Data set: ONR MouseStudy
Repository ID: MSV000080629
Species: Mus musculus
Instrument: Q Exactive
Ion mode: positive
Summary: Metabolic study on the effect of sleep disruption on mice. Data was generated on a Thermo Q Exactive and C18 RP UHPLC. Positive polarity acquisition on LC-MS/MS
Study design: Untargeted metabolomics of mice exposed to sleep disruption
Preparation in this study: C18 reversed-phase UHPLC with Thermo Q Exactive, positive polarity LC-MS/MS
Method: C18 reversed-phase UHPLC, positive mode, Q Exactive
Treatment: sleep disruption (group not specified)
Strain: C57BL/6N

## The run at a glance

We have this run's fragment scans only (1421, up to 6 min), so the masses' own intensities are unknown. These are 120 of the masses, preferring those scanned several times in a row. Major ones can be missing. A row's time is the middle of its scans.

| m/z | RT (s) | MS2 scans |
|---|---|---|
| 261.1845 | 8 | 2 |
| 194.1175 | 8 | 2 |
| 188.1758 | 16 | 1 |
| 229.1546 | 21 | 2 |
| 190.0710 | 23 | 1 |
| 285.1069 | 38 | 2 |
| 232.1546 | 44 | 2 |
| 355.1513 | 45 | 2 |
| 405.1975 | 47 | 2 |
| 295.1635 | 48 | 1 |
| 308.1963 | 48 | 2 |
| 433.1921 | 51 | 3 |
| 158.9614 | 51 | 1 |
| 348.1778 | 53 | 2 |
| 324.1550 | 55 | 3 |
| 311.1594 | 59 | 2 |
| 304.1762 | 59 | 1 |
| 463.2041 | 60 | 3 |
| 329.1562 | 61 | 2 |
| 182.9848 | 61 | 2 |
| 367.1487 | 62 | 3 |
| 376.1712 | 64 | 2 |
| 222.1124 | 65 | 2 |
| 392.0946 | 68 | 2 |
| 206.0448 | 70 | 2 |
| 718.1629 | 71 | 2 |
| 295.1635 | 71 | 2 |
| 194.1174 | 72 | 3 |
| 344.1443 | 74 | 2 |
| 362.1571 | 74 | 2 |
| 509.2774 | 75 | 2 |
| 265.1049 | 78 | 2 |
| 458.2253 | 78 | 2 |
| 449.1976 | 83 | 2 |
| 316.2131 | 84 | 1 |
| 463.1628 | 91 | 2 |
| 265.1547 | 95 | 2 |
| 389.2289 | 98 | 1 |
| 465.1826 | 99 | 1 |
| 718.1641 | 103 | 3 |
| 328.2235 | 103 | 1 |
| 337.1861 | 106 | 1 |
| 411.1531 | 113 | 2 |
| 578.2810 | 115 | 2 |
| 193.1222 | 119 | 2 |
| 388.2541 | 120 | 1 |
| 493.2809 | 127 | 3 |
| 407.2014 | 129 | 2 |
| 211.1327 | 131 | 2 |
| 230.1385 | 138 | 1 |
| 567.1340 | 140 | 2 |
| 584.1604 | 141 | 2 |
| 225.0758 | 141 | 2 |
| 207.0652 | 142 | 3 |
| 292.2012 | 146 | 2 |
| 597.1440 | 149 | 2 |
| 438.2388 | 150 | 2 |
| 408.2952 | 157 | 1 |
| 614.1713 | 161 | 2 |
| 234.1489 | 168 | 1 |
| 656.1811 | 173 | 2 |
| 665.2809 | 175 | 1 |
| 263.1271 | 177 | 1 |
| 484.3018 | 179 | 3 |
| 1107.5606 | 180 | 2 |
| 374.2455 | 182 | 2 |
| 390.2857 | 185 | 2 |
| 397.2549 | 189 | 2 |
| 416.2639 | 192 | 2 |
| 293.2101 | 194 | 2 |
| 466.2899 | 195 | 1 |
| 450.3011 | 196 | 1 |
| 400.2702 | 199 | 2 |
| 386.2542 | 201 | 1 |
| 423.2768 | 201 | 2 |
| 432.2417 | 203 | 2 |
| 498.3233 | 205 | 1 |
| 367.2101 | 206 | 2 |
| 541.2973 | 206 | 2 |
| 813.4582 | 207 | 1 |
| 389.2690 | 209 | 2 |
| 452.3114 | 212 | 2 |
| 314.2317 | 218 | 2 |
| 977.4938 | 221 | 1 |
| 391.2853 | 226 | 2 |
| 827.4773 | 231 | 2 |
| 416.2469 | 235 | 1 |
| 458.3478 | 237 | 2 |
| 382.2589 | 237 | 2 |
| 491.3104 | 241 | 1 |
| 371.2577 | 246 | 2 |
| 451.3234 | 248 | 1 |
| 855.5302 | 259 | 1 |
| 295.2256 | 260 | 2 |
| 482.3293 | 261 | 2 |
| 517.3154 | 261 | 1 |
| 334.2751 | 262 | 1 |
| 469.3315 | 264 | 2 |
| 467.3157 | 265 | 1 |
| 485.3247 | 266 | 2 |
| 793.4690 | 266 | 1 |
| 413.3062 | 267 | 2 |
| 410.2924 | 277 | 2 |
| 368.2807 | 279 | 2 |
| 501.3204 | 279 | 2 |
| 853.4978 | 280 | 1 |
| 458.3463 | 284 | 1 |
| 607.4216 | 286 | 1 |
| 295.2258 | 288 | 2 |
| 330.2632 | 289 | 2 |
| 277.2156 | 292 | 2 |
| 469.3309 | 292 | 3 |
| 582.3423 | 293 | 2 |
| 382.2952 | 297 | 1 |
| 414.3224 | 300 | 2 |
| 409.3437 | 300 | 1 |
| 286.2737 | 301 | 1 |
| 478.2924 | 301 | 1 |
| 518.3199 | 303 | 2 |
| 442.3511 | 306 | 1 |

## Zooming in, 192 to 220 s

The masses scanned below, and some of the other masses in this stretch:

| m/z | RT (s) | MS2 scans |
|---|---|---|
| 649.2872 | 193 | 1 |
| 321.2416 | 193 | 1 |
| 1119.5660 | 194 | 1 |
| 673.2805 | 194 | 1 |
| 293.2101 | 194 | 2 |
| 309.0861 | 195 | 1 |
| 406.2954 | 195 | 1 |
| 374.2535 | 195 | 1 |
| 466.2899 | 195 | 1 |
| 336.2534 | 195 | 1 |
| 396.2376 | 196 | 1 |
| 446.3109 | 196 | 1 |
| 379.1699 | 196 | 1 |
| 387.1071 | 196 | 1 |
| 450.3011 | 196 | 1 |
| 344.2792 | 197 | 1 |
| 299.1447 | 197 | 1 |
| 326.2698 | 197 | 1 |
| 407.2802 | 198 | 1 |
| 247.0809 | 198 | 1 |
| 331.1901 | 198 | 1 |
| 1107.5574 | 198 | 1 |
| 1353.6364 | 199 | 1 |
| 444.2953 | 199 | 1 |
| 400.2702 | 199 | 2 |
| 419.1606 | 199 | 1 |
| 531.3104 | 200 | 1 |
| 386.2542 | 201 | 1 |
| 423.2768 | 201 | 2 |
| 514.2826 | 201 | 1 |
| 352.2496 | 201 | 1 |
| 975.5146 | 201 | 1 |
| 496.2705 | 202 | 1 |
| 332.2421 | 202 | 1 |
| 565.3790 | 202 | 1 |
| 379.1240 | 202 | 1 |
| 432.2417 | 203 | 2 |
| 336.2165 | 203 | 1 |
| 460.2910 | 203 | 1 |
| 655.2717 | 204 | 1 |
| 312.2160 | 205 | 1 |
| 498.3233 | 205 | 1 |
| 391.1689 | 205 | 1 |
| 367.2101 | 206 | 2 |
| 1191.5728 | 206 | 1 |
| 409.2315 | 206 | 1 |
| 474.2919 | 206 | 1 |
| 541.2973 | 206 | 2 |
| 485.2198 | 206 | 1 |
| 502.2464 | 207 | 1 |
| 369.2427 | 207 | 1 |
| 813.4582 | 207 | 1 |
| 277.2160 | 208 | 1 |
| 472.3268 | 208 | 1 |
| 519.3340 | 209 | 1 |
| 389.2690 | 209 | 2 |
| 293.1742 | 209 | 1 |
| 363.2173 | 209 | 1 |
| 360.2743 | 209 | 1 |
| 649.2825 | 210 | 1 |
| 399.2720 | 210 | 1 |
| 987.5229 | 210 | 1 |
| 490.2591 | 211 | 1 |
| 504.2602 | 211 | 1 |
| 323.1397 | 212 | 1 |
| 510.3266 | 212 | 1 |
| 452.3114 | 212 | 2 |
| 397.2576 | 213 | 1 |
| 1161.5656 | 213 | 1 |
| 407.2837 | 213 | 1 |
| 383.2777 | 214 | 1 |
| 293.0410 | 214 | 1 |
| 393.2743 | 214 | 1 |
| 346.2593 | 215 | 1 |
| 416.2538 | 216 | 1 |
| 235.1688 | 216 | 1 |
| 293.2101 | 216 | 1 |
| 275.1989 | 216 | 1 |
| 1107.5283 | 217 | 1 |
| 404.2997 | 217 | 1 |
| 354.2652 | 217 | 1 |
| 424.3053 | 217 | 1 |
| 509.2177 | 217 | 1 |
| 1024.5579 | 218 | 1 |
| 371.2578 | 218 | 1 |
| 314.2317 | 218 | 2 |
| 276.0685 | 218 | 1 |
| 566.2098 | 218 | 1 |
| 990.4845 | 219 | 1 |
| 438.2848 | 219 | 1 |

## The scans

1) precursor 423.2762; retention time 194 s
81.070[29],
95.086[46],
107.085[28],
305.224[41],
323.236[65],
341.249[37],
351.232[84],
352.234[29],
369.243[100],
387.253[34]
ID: Candidate ion formulas, none certain: C25H35N4O2+ 0.22. Low-mass fragments fit 107.085 C8H11+, 95.086 C7H11+, 81.070 C6H9+.

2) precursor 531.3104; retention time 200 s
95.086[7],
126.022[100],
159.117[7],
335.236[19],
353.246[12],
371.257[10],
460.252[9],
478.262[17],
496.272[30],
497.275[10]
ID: Ion formula probably C26H47N2O7S+. Class: Steroids and steroid derivatives.
Assigned peaks: m/z 496.272 C26H42NO6S+ (H2O + NH3 lost); m/z 478.262 C26H40NO5S+ (2 H2O + NH3 lost); m/z 460.252 C26H38NO4S+; m/z 371.257 C24H35O3+; m/z 159.117 C12H15+; m/z 126.022 C2H8NO3S+; m/z 95.086 C7H11+
Possible structures for C26H43NO7S [M+NH4]+ (probability): CC(CCC(=O)NCCS(=O)(=O)O)C1CCC2C3C(=O)C(O)C4CC(O)CCC4(C)C3CCC12C (in silico) 0.14; other 0.86

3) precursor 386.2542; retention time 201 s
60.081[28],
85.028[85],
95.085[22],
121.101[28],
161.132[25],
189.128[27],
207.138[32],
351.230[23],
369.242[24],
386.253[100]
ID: Lipid: CAR 13:2;O2 (C20H35NO6, [M+H]+).
Assigned peaks: m/z 386.253 C20H36NO6+ precursor; m/z 207.138 C13H19O2+; m/z 189.128 C13H17O+; m/z 161.132 C12H17+; m/z 121.101 C9H13+; m/z 95.085 C7H11+; m/z 85.028 C4H5O2+; m/z 60.081 C3H10N+

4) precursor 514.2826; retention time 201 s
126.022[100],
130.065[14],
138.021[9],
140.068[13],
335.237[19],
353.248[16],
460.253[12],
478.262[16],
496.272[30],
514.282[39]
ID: C26H44NO7S+; most likely C26H43NO7S as [M+H]+. No structure assigned. Class: Steroids and steroid derivatives.
Assigned peaks: m/z 514.282 C26H44NO7S+ precursor; m/z 496.272 C26H42NO6S+ (H2O lost); m/z 478.262 C26H40NO5S+ (2 H2O lost); m/z 460.253 C26H38NO4S+ (3 H2O lost); m/z 353.248 C24H33O2+; m/z 335.237 C24H31O+; m/z 138.021 C3H8NO3S+; m/z 130.065 C9H8N+; m/z 126.022 C2H8NO3S+
Possible structures for C26H43NO7S [M+H]+ (probability): CC(CCC(=O)NCCS(=O)(=O)O)C1CCC2C3C(=O)C(O)C4CC(O)CCC4(C)C3CCC12C (in silico) 0.06; 7-oxo-taurodeoxycholate, CC(CCC(=O)NCCS(=O)(=O)O)C1CCC2C3C(=O)CC4CC(O)CCC4(C)C3CC(O)C12C 0.06; other 0.88

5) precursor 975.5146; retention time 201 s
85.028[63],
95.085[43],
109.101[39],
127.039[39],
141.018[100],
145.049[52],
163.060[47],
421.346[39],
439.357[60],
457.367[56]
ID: Composition C48H79O20+; not identified further.
Assigned peaks: m/z 457.367 C30H49O3+; m/z 439.357 C30H47O2+; m/z 421.346 C30H45O+; m/z 163.060 C6H11O5+; m/z 145.049 C6H9O4+; m/z 141.018 C6H5O4+; m/z 127.039 C6H7O3+; m/z 109.101 C8H13+; m/z 95.085 C7H11+; m/z 85.028 C4H5O2+

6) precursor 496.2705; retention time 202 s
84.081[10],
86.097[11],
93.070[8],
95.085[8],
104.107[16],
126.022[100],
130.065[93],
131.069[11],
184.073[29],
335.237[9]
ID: Appears at about the same time as scan 4, and together they fit one molecule, C26H43NO7S, as [M+H]+ there and [M+H-H2O]+ here. The ion is then C26H42NO6S+.
Assigned peaks: m/z 335.237 C24H31O+; m/z 130.065 C9H8N+; m/z 126.022 C2H8NO3S+; m/z 104.107 C5H14NO+; m/z 95.085 C7H11+; m/z 93.070 C7H9+; m/z 86.097 C5H12N+; m/z 84.081 C5H10N+

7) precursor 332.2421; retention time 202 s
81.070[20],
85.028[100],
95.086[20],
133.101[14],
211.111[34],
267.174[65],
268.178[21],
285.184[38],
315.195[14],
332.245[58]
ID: acylcarnitine; CAR 10:0;O; C17H33NO5; [M+H]+. The places of the oxygens and of any double bond are not determined.
Assigned peaks: m/z 332.245 C17H34NO5+ precursor; m/z 133.101 C10H13+; m/z 95.086 C7H11+; m/z 85.028 C4H5O2+; m/z 81.070 C6H9+

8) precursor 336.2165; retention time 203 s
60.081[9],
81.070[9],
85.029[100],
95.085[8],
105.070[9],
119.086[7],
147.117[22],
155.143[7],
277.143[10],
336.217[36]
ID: Composition C19H30NO4+; not identified further. Class: Fatty Acyls.
Assigned peaks: m/z 336.217 C19H30NO4+ precursor; m/z 277.143 C16H21O4+ (C3H9N lost); m/z 155.143 C10H19O+; m/z 147.117 C11H15+; m/z 119.086 C9H11+; m/z 105.070 C8H9+; m/z 95.085 C7H11+; m/z 85.029 C4H5O2+; m/z 81.070 C6H9+; m/z 60.081 C3H10N+

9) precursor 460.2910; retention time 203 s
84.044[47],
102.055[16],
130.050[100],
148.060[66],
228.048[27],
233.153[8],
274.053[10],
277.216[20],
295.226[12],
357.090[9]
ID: C23H42NO8+; most likely C23H41NO8 as [M+H]+. No structure assigned. Class: Carboxylic acids and derivatives.
Assigned peaks: m/z 295.226 C18H31O3+; m/z 277.216 C18H29O2+; m/z 233.153 C15H21O2+; m/z 148.060 C5H10NO4+; m/z 130.050 C5H8NO3+; m/z 102.055 C4H8NO2+; m/z 84.044 C4H6NO+

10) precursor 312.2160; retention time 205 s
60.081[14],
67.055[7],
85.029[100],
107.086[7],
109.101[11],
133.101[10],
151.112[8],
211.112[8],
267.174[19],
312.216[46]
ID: acylcarnitine; CAR 10:2; C17H29NO4; [M+H]+.
Assigned peaks: m/z 312.216 C17H30NO4+ precursor; m/z 151.112 C10H15O+; m/z 133.101 C10H13+; m/z 109.101 C8H13+; m/z 107.086 C8H11+; m/z 85.029 C4H5O2+; m/z 67.055 C5H7+; m/z 60.081 C3H10N+

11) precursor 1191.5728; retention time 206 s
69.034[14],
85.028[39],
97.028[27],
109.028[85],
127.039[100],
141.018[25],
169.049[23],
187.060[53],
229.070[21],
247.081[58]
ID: Composition C57H91O26+; not identified further. Class: Organooxygen compounds.
Assigned peaks: m/z 247.081 C10H15O7+; m/z 229.070 C10H13O6+; m/z 187.060 C8H11O5+; m/z 169.049 C8H9O4+; m/z 141.018 C6H5O4+; m/z 127.039 C6H7O3+; m/z 109.028 C6H5O2+; m/z 97.028 C5H5O2+; m/z 85.028 C4H5O2+; m/z 69.034 C4H5O+

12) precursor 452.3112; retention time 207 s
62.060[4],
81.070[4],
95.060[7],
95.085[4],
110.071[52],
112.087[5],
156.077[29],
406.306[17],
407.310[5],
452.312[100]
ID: C24H42N3O5+; most likely C24H41N3O5 as [M+H]+. No structure assigned. Class: Carboxylic acids and derivatives.
Assigned peaks: m/z 452.312 C24H42N3O5+ precursor; m/z 406.306 C23H40N3O3+ (CH2O2 lost); m/z 156.077 C6H10N3O2+; m/z 112.087 C5H10N3+; m/z 110.071 C5H8N3+; m/z 95.085 C7H11+; m/z 95.060 C5H7N2+; m/z 81.070 C6H9+; m/z 62.060 C2H8NO+
Possible structures for C24H41N3O5 [M+H]+ (probability): O=C(O)CCCCCCCCCCCCCCCCC(=O)NC(Cc1cnc[nH]1)C(=O)O (in silico) 0.09; O=C(CCCCCCCC1OC1CCCCCCCCO)NC(Cc1cnc[nH]1)C(=O)O (in silico) 0.05; other 0.86

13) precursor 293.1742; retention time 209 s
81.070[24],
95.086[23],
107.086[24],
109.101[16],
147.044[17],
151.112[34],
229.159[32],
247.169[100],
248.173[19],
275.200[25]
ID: Composition C17H25O4+; not identified further.
Assigned peaks: m/z 247.169 C16H23O2+ (CH2O2 lost); m/z 229.159 C16H21O+ (CH2O2 + H2O lost); m/z 151.112 C10H15O+; m/z 147.044 C9H7O2+; m/z 109.101 C8H13+; m/z 107.086 C8H11+; m/z 95.086 C7H11+; m/z 81.070 C6H9+

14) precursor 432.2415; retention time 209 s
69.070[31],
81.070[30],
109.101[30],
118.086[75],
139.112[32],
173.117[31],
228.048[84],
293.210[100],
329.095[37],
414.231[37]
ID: Ion formula probably C21H38NO6S+. This scan alone may not settle the call.
Assigned peaks: m/z 414.231 C21H36NO5S+ (H2O lost); m/z 293.210 C18H29O3+; m/z 228.048 C13H10NOS+; m/z 173.117 C9H17O3+; m/z 139.112 C9H15O+; m/z 118.086 C5H12NO2+; m/z 109.101 C8H13+; m/z 81.070 C6H9+; m/z 69.070 C5H9+

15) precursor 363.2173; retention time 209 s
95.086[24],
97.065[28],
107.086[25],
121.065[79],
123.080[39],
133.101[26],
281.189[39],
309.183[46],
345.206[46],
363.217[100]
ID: C21H31O5+; most likely C21H30O5 as [M+H]+. No structure assigned. Class: Steroids and steroid derivatives.
Assigned peaks: m/z 363.217 C21H31O5+ precursor; m/z 345.206 C21H29O4+ (H2O lost); m/z 309.183 C21H25O2+ (3 H2O lost); m/z 281.189 C20H25O+; m/z 133.101 C10H13+; m/z 123.080 C8H11O+; m/z 121.065 C8H9O+; m/z 107.086 C8H11+; m/z 97.065 C6H9O+; m/z 95.086 C7H11+
Possible structures for C21H30O5 [M+H]+ (probability): Hydrocortisone, CC12CCC(=O)C=C1CCC1C2C(O)CC2(C)C1CCC2(O)C(=O)CO 0.13; 6-Hydroxycorticosterone, CC12CCC(=O)C=C1C(O)CC1C2C(O)CC2(C)C(C(=O)CO)CCC12 0.07; CC12CCC(=O)C=C1CCC1C2C(O)CC2(C=O)C(C(O)CO)CCC12 0.06; CC12CCC(=O)C=C1CCC1C2C(O)CC2(C)C(C(=O)C(O)O)CCC12 0.05; other 0.69

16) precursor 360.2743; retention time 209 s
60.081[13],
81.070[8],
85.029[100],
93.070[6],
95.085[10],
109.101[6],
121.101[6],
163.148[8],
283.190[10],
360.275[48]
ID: CAR 12:0;O, C19H37NO5, [M+H]+; acylcarnitine by its class-specific fragments. Only the carbons, unsaturation and extra oxygens of the chain are known.
Assigned peaks: m/z 360.275 C19H38NO5+ precursor; m/z 283.190 C16H27O4+; m/z 163.148 C12H19+; m/z 121.101 C9H13+; m/z 109.101 C8H13+; m/z 95.085 C7H11+; m/z 93.070 C7H9+; m/z 85.029 C4H5O2+; m/z 81.070 C6H9+; m/z 60.081 C3H10N+

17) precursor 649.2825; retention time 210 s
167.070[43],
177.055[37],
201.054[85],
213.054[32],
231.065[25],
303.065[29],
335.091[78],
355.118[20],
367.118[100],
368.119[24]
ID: Not annotated.

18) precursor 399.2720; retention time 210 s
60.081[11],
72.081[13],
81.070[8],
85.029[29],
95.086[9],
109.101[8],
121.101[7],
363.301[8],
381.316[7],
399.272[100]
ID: Low-mass fragments fit 121.101 C9H13+, 109.101 C8H13+, 95.086 C7H11+, 85.029 C4H5O2+, 81.070 C6H9+, 72.081 C4H10N+, 60.081 C3H10N+.

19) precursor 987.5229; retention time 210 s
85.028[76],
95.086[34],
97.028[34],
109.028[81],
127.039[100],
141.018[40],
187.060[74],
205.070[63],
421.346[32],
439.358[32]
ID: Low-mass fragments fit 95.086 C7H11+, 85.028 C4H5O2+.

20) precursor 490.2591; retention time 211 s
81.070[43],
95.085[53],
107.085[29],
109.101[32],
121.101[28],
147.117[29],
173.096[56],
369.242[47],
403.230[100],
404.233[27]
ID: Candidate ion formulas, none certain: C30H36NO5+ 0.69. Under C30H36NO5+: assigned ions: 369.242 C24H33O3+, 173.096 C12H13O+, 147.117 C11H15+, 121.101 C9H13+, 109.101 C8H13+, 107.085 C8H11+, 95.085 C7H11+, 81.070 C6H9+.

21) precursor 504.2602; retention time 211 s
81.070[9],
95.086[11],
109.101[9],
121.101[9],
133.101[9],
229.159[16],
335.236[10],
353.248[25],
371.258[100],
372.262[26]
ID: Composition C24H42NO8S+; not identified further.

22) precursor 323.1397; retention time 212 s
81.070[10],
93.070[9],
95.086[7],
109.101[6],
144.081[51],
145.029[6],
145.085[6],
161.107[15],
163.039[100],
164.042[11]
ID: C19H19N2O3+; most likely C19H18N2O3 as [M+H]+. No structure assigned. Class: Indoles and derivatives.
Assigned peaks: m/z 163.039 C9H7O3+; m/z 161.107 C10H13N2+; m/z 145.029 C9H5O2+; m/z 144.081 C10H10N+; m/z 109.101 C8H13+; m/z 95.086 C7H11+; m/z 93.070 C7H9+; m/z 81.070 C6H9+
Possible structures for C19H18N2O3 [M+H]+ (probability): O=C(C=Cc1ccc(O)c(O)c1)NCCc1c[nH]c2ccccc12 0.24; O=C(C=Cc1ccc(O)c(O)c1)NCCc1cc2ccccc2[nH]1 0.08; other 0.68

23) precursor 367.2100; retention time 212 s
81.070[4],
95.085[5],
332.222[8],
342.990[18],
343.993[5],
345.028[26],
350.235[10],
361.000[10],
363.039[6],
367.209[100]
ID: C18H32NaO6+; most likely C18H32O6 as [M+Na]+. No structure assigned.

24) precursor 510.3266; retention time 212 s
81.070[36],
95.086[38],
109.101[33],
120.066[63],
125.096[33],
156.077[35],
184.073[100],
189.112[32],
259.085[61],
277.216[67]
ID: Low-mass fragments fit 120.066 C4H10NO3+, 109.101 C8H13+, 95.086 C7H11+, 81.070 C6H9+.

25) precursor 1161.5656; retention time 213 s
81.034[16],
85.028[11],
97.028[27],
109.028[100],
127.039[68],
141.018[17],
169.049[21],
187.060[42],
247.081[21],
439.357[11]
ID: Composition C56H89O25+; not identified further. Class: Organooxygen compounds.
Assigned peaks: m/z 439.357 C30H47O2+; m/z 247.081 C10H15O7+; m/z 187.060 C8H11O5+; m/z 169.049 C8H9O4+; m/z 141.018 C6H5O4+; m/z 127.039 C6H7O3+; m/z 109.028 C6H5O2+; m/z 97.028 C5H5O2+; m/z 85.028 C4H5O2+; m/z 81.034 C5H5O+

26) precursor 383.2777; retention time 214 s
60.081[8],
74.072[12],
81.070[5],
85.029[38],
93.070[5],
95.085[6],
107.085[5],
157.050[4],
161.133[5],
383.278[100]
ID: Ion formula probably C22H39O5+. This scan alone may not settle the call.
Assigned peaks: m/z 383.278 C22H39O5+ precursor; m/z 161.133 C12H17+; m/z 157.050 C7H9O4+; m/z 107.085 C8H11+; m/z 95.085 C7H11+; m/z 93.070 C7H9+; m/z 85.029 C4H5O2+; m/z 81.070 C6H9+

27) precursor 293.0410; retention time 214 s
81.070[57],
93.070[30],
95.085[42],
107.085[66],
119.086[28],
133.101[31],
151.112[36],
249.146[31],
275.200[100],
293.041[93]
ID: Low-mass fragments fit 107.085 C8H11+, 95.085 C7H11+, 93.070 C7H9+, 81.070 C6H9+.

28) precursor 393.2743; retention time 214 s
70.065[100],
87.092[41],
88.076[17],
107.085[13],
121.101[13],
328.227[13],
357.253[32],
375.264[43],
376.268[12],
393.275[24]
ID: C22H37N2O4+; most likely C22H36N2O4 as [M+H]+. No structure assigned.
Assigned peaks: m/z 393.275 C22H37N2O4+ precursor; m/z 375.264 C22H35N2O3+ (H2O lost); m/z 357.253 C22H33N2O2+ (2 H2O lost); m/z 328.227 C21H30NO2+; m/z 121.101 C9H13+; m/z 107.085 C8H11+; m/z 88.076 C4H10NO+; m/z 87.092 C4H11N2+; m/z 70.065 C4H8N+

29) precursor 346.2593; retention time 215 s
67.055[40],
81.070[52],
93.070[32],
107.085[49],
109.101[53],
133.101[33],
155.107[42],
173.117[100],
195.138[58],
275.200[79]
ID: C18H36NO5+; most likely C18H32O5 as [M+NH4]+. No structure assigned. Class: Fatty Acyls.
Assigned peaks: m/z 275.200 C18H27O2+; m/z 173.117 C9H17O3+; m/z 155.107 C9H15O2+; m/z 133.101 C10H13+; m/z 109.101 C8H13+; m/z 107.085 C8H11+; m/z 93.070 C7H9+; m/z 81.070 C6H9+; m/z 67.055 C5H7+

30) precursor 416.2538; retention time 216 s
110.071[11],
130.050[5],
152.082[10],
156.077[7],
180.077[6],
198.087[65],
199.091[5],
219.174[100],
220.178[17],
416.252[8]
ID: C23H34N3O4+; most likely C23H33N3O4 as [M+H]+. No structure assigned.
Assigned peaks: m/z 416.252 C23H34N3O4+ precursor; m/z 219.174 C15H23O+; m/z 198.087 C8H12N3O3+; m/z 180.077 C8H10N3O2+; m/z 156.077 C6H10N3O2+; m/z 152.082 C7H10N3O+; m/z 130.050 C5H8NO3+; m/z 110.071 C5H8N3+
Possible structures for C23H33N3O4 [M+H]+ (probability): CC(=O)NC(Cc1cncn1Cc1cc(C(C)(C)C)c(O)c(C(C)(C)C)c1)C(=O)O (in silico) 0.11; CC(=O)NC(Cc1cn(Cc2cc(C(C)(C)C)c(O)c(C(C)(C)C)c2)cn1)C(=O)O (in silico) 0.04; other 0.85

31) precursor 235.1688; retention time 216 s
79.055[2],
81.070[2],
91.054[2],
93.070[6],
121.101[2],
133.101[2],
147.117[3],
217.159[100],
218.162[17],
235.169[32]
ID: Composition C15H23O2+; not identified further.
Assigned peaks: m/z 235.169 C15H23O2+ precursor; m/z 217.159 C15H21O+ (H2O lost); m/z 93.070 C7H9+

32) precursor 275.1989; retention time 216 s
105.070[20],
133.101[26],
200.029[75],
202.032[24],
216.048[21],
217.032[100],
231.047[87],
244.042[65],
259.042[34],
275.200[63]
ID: Composition C18H27O2+; not identified further. Much of the strong signal is not assigned to this ion.

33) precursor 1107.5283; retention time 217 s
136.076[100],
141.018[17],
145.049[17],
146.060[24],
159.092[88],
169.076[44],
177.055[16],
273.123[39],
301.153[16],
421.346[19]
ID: Low-mass fragments fit 159.092 C10H11N2+.

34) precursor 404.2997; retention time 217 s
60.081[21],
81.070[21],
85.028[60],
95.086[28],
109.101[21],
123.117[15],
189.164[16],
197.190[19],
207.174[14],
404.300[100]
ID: Fragments are those of a acylcarnitine. Mass fits CAR 14:0;O2, C21H41NO6, as [M+H]+.
Assigned peaks: m/z 404.300 C21H42NO6+ precursor; m/z 207.174 C14H23O+; m/z 197.190 C13H25O+; m/z 189.164 C14H21+; m/z 123.117 C9H15+; m/z 109.101 C8H13+; m/z 95.086 C7H11+; m/z 85.028 C4H5O2+; m/z 81.070 C6H9+; m/z 60.081 C3H10N+

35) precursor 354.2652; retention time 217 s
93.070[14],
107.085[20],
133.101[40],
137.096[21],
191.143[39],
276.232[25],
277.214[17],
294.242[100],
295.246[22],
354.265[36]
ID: Ion formula probably C20H36NO4+.
Assigned peaks: m/z 354.265 C20H36NO4+ precursor; m/z 294.242 C18H32NO2+ (C2H4O2 lost); m/z 276.232 C18H30NO+ (C2H6O3 lost); m/z 191.143 C13H19O+; m/z 137.096 C9H13O+; m/z 133.101 C10H13+; m/z 107.085 C8H11+; m/z 93.070 C7H9+

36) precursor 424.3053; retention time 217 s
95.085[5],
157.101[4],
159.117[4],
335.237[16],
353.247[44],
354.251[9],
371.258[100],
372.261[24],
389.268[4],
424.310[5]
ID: [M+NH4]+ of C24H38O5; probably 3-Dehydrocholic acid, CC(CCC(=O)O)C1CCC2C3C(O)CC4CC(=O)CCC4(C)C3CC(O)C12C or a near isomer. Class: Steroids and steroid derivatives.
Assigned peaks: m/z 424.310 C24H42NO5+ precursor; m/z 389.268 C24H37O4+ (H2O + NH3 lost); m/z 371.258 C24H35O3+ (2 H2O + NH3 lost); m/z 353.247 C24H33O2+; m/z 335.237 C24H31O+; m/z 159.117 C12H15+; m/z 95.085 C7H11+
Possible structures for C24H38O5 [M+NH4]+ (probability): 3-Dehydrocholic acid, CC(CCC(=O)O)C1CCC2C3C(O)CC4CC(=O)CCC4(C)C3CC(O)C12C 0.39; other 0.61

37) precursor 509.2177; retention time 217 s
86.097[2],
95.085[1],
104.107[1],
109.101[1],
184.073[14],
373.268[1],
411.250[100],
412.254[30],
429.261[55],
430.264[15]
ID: C24H38NaO8S+; most likely C24H38O8S as [M+Na]+. No structure assigned. Class: Steroids and steroid derivatives.
Assigned peaks: m/z 429.261 C24H38NaO5+ (SO3 lost); m/z 411.250 C24H36NaO4+ (H2O4S lost)
Possible structures for C24H38O8S [M+Na]+ (probability): CC(CCC(=O)O)C1CCC2C3C(O)CC4CC(OS(=O)(=O)O)CCC4(C)C3CC(=O)C12C (in silico) 0.13; CC(CCC(=O)O)C1CCC2C3C(OS(=O)(=O)O)CC4CC(=O)CCC4(C)C3CC(O)C12C 0.13; CC(CCC(=O)O)C1CCC2C3C(=O)CC4CC(O)CCC4(C)C3CC(OS(=O)(=O)O)C12C (in silico) 0.03; other 0.71

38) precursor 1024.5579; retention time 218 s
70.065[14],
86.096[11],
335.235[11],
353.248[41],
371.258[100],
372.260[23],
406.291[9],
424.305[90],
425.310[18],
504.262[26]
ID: Low-mass fragments fit 86.096 C5H12N+, 70.065 C4H8N+.

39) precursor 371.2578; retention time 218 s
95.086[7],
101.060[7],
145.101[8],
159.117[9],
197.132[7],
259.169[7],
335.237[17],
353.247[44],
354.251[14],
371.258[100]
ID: Comes out with scan 36, and together they fit one molecule, C24H38O5, as [M+NH4]+ there and [M+H-2H2O]+ here. That would make the ion C24H35O3+.
Assigned peaks: m/z 371.258 C24H35O3+ precursor; m/z 353.247 C24H33O2+ (H2O lost); m/z 335.237 C24H31O+ (2 H2O lost); m/z 259.169 C17H23O2+; m/z 197.132 C15H17+; m/z 159.117 C12H15+; m/z 145.101 C11H13+; m/z 101.060 C5H9O2+; m/z 95.086 C7H11+

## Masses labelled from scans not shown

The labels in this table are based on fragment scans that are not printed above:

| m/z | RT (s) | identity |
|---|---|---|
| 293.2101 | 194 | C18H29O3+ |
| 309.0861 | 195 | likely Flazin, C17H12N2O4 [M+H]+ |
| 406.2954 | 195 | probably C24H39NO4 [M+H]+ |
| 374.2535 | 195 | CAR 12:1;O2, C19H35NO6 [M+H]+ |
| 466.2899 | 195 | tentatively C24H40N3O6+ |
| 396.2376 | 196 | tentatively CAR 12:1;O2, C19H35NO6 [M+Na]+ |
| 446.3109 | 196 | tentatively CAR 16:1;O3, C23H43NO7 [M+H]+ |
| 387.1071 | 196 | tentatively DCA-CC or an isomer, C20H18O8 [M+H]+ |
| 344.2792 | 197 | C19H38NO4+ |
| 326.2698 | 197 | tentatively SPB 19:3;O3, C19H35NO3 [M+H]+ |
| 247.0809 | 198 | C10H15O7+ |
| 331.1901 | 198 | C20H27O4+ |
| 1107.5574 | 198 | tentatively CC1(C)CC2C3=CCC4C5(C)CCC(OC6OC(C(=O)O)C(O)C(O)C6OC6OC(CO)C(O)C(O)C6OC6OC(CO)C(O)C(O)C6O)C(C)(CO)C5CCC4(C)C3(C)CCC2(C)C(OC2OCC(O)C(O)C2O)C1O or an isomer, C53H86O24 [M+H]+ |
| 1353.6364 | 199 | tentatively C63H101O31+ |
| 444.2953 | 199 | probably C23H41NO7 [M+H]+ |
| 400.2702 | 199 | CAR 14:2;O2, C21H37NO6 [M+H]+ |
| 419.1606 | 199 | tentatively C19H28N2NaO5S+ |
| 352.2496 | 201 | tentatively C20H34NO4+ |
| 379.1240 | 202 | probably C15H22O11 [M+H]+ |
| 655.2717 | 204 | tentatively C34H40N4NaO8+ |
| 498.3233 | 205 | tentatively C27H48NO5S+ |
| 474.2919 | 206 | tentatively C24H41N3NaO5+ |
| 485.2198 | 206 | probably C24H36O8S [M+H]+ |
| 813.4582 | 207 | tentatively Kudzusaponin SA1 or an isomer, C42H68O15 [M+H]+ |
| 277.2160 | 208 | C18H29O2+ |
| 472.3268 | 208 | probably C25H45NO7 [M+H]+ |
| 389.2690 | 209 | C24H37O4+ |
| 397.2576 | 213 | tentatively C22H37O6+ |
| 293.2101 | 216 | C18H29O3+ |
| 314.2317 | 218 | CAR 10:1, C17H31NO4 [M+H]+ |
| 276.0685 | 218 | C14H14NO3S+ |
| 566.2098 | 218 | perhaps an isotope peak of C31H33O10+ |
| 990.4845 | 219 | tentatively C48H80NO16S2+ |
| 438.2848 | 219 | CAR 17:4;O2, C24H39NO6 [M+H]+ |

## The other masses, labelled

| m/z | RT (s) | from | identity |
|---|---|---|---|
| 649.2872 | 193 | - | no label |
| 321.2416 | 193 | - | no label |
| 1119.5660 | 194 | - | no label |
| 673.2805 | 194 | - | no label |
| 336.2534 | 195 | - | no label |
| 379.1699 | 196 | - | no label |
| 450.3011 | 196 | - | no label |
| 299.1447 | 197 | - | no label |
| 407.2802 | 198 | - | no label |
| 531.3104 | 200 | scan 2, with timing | probably [M+NH4]+ of the molecule that gives 514.2826 (C26H43NO7S) |
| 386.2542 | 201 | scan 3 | CAR 13:2;O2, C20H35NO6 [M+H]+ |
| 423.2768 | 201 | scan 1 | no label |
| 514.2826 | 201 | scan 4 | probably C26H43NO7S [M+H]+ |
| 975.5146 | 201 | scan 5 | C48H79O20+ |
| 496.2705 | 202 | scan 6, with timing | probably [M+H-H2O]+ of the molecule that gives 514.2826 (C26H43NO7S) |
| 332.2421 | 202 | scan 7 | CAR 10:0;O, C17H33NO5 [M+H]+ |
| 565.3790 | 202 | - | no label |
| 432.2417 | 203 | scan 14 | tentatively C21H38NO6S+ |
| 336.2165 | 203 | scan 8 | C19H30NO4+ |
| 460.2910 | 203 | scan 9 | probably C23H41NO8 [M+H]+ |
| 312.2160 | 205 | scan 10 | CAR 10:2, C17H29NO4 [M+H]+ |
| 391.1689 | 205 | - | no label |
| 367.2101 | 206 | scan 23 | probably C18H32O6 [M+Na]+ |
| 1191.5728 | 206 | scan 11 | C57H91O26+ |
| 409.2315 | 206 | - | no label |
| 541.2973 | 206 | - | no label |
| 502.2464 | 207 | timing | probably [M+NH4]+ of the molecule that gives 485.2198 (C24H36O8S) |
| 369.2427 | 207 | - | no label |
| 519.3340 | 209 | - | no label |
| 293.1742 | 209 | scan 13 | C17H25O4+ |
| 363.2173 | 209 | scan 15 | probably C21H30O5 [M+H]+ |
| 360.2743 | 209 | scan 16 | CAR 12:0;O, C19H37NO5 [M+H]+ |
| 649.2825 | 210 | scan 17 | no label |
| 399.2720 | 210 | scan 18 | no label |
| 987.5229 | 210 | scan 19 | no label |
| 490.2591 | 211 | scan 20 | no label |
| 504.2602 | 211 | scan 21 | probably C24H42NO8S+ |
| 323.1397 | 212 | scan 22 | probably C19H18N2O3 [M+H]+ |
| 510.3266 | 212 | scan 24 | no label |
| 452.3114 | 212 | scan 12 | probably C24H41N3O5 [M+H]+ |
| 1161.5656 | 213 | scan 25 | C56H89O25+ |
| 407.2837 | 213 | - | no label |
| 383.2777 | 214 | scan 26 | tentatively C22H39O5+ |
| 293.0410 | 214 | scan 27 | no label |
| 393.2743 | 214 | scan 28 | probably C22H36N2O4 [M+H]+ |
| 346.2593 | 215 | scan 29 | probably C18H32O5 [M+NH4]+ |
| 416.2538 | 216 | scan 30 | probably C23H33N3O4 [M+H]+ |
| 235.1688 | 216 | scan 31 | C15H23O2+ |
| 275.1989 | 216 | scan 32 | probably C18H27O2+ (the spectrum may be mixed) |
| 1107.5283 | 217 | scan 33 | no label |
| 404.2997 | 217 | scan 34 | CAR 14:0;O2, C21H41NO6 [M+H]+ |
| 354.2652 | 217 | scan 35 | tentatively C20H36NO4+ |
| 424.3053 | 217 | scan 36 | likely 3-Dehydrocholic acid or an isomer, C24H38O5 [M+NH4]+ |
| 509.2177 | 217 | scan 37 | probably C24H38O8S [M+Na]+ |
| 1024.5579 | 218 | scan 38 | no label |
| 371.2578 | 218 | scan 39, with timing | probably [M+H-2H2O]+ of the molecule that gives 424.3053 (likely 3-Dehydrocholic acid or an isomer) |

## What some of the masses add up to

- At 201 s, 3 masses probably come from one molecule, C26H43NO7S: 514.2826 [M+H]+, 531.3104 [M+NH4]+ and 496.2705 [M+H-H2O]+.
- At 206 s, 2 masses probably come from one molecule, C24H36O8S: 485.2198 [M+H]+ and 502.2464 [M+NH4]+.
- At 217 s, 2 masses probably come from one molecule, likely 3-Dehydrocholic acid or an isomer (C24H38O5): 424.3053 [M+NH4]+ and 371.2578 [M+H-2H2O]+.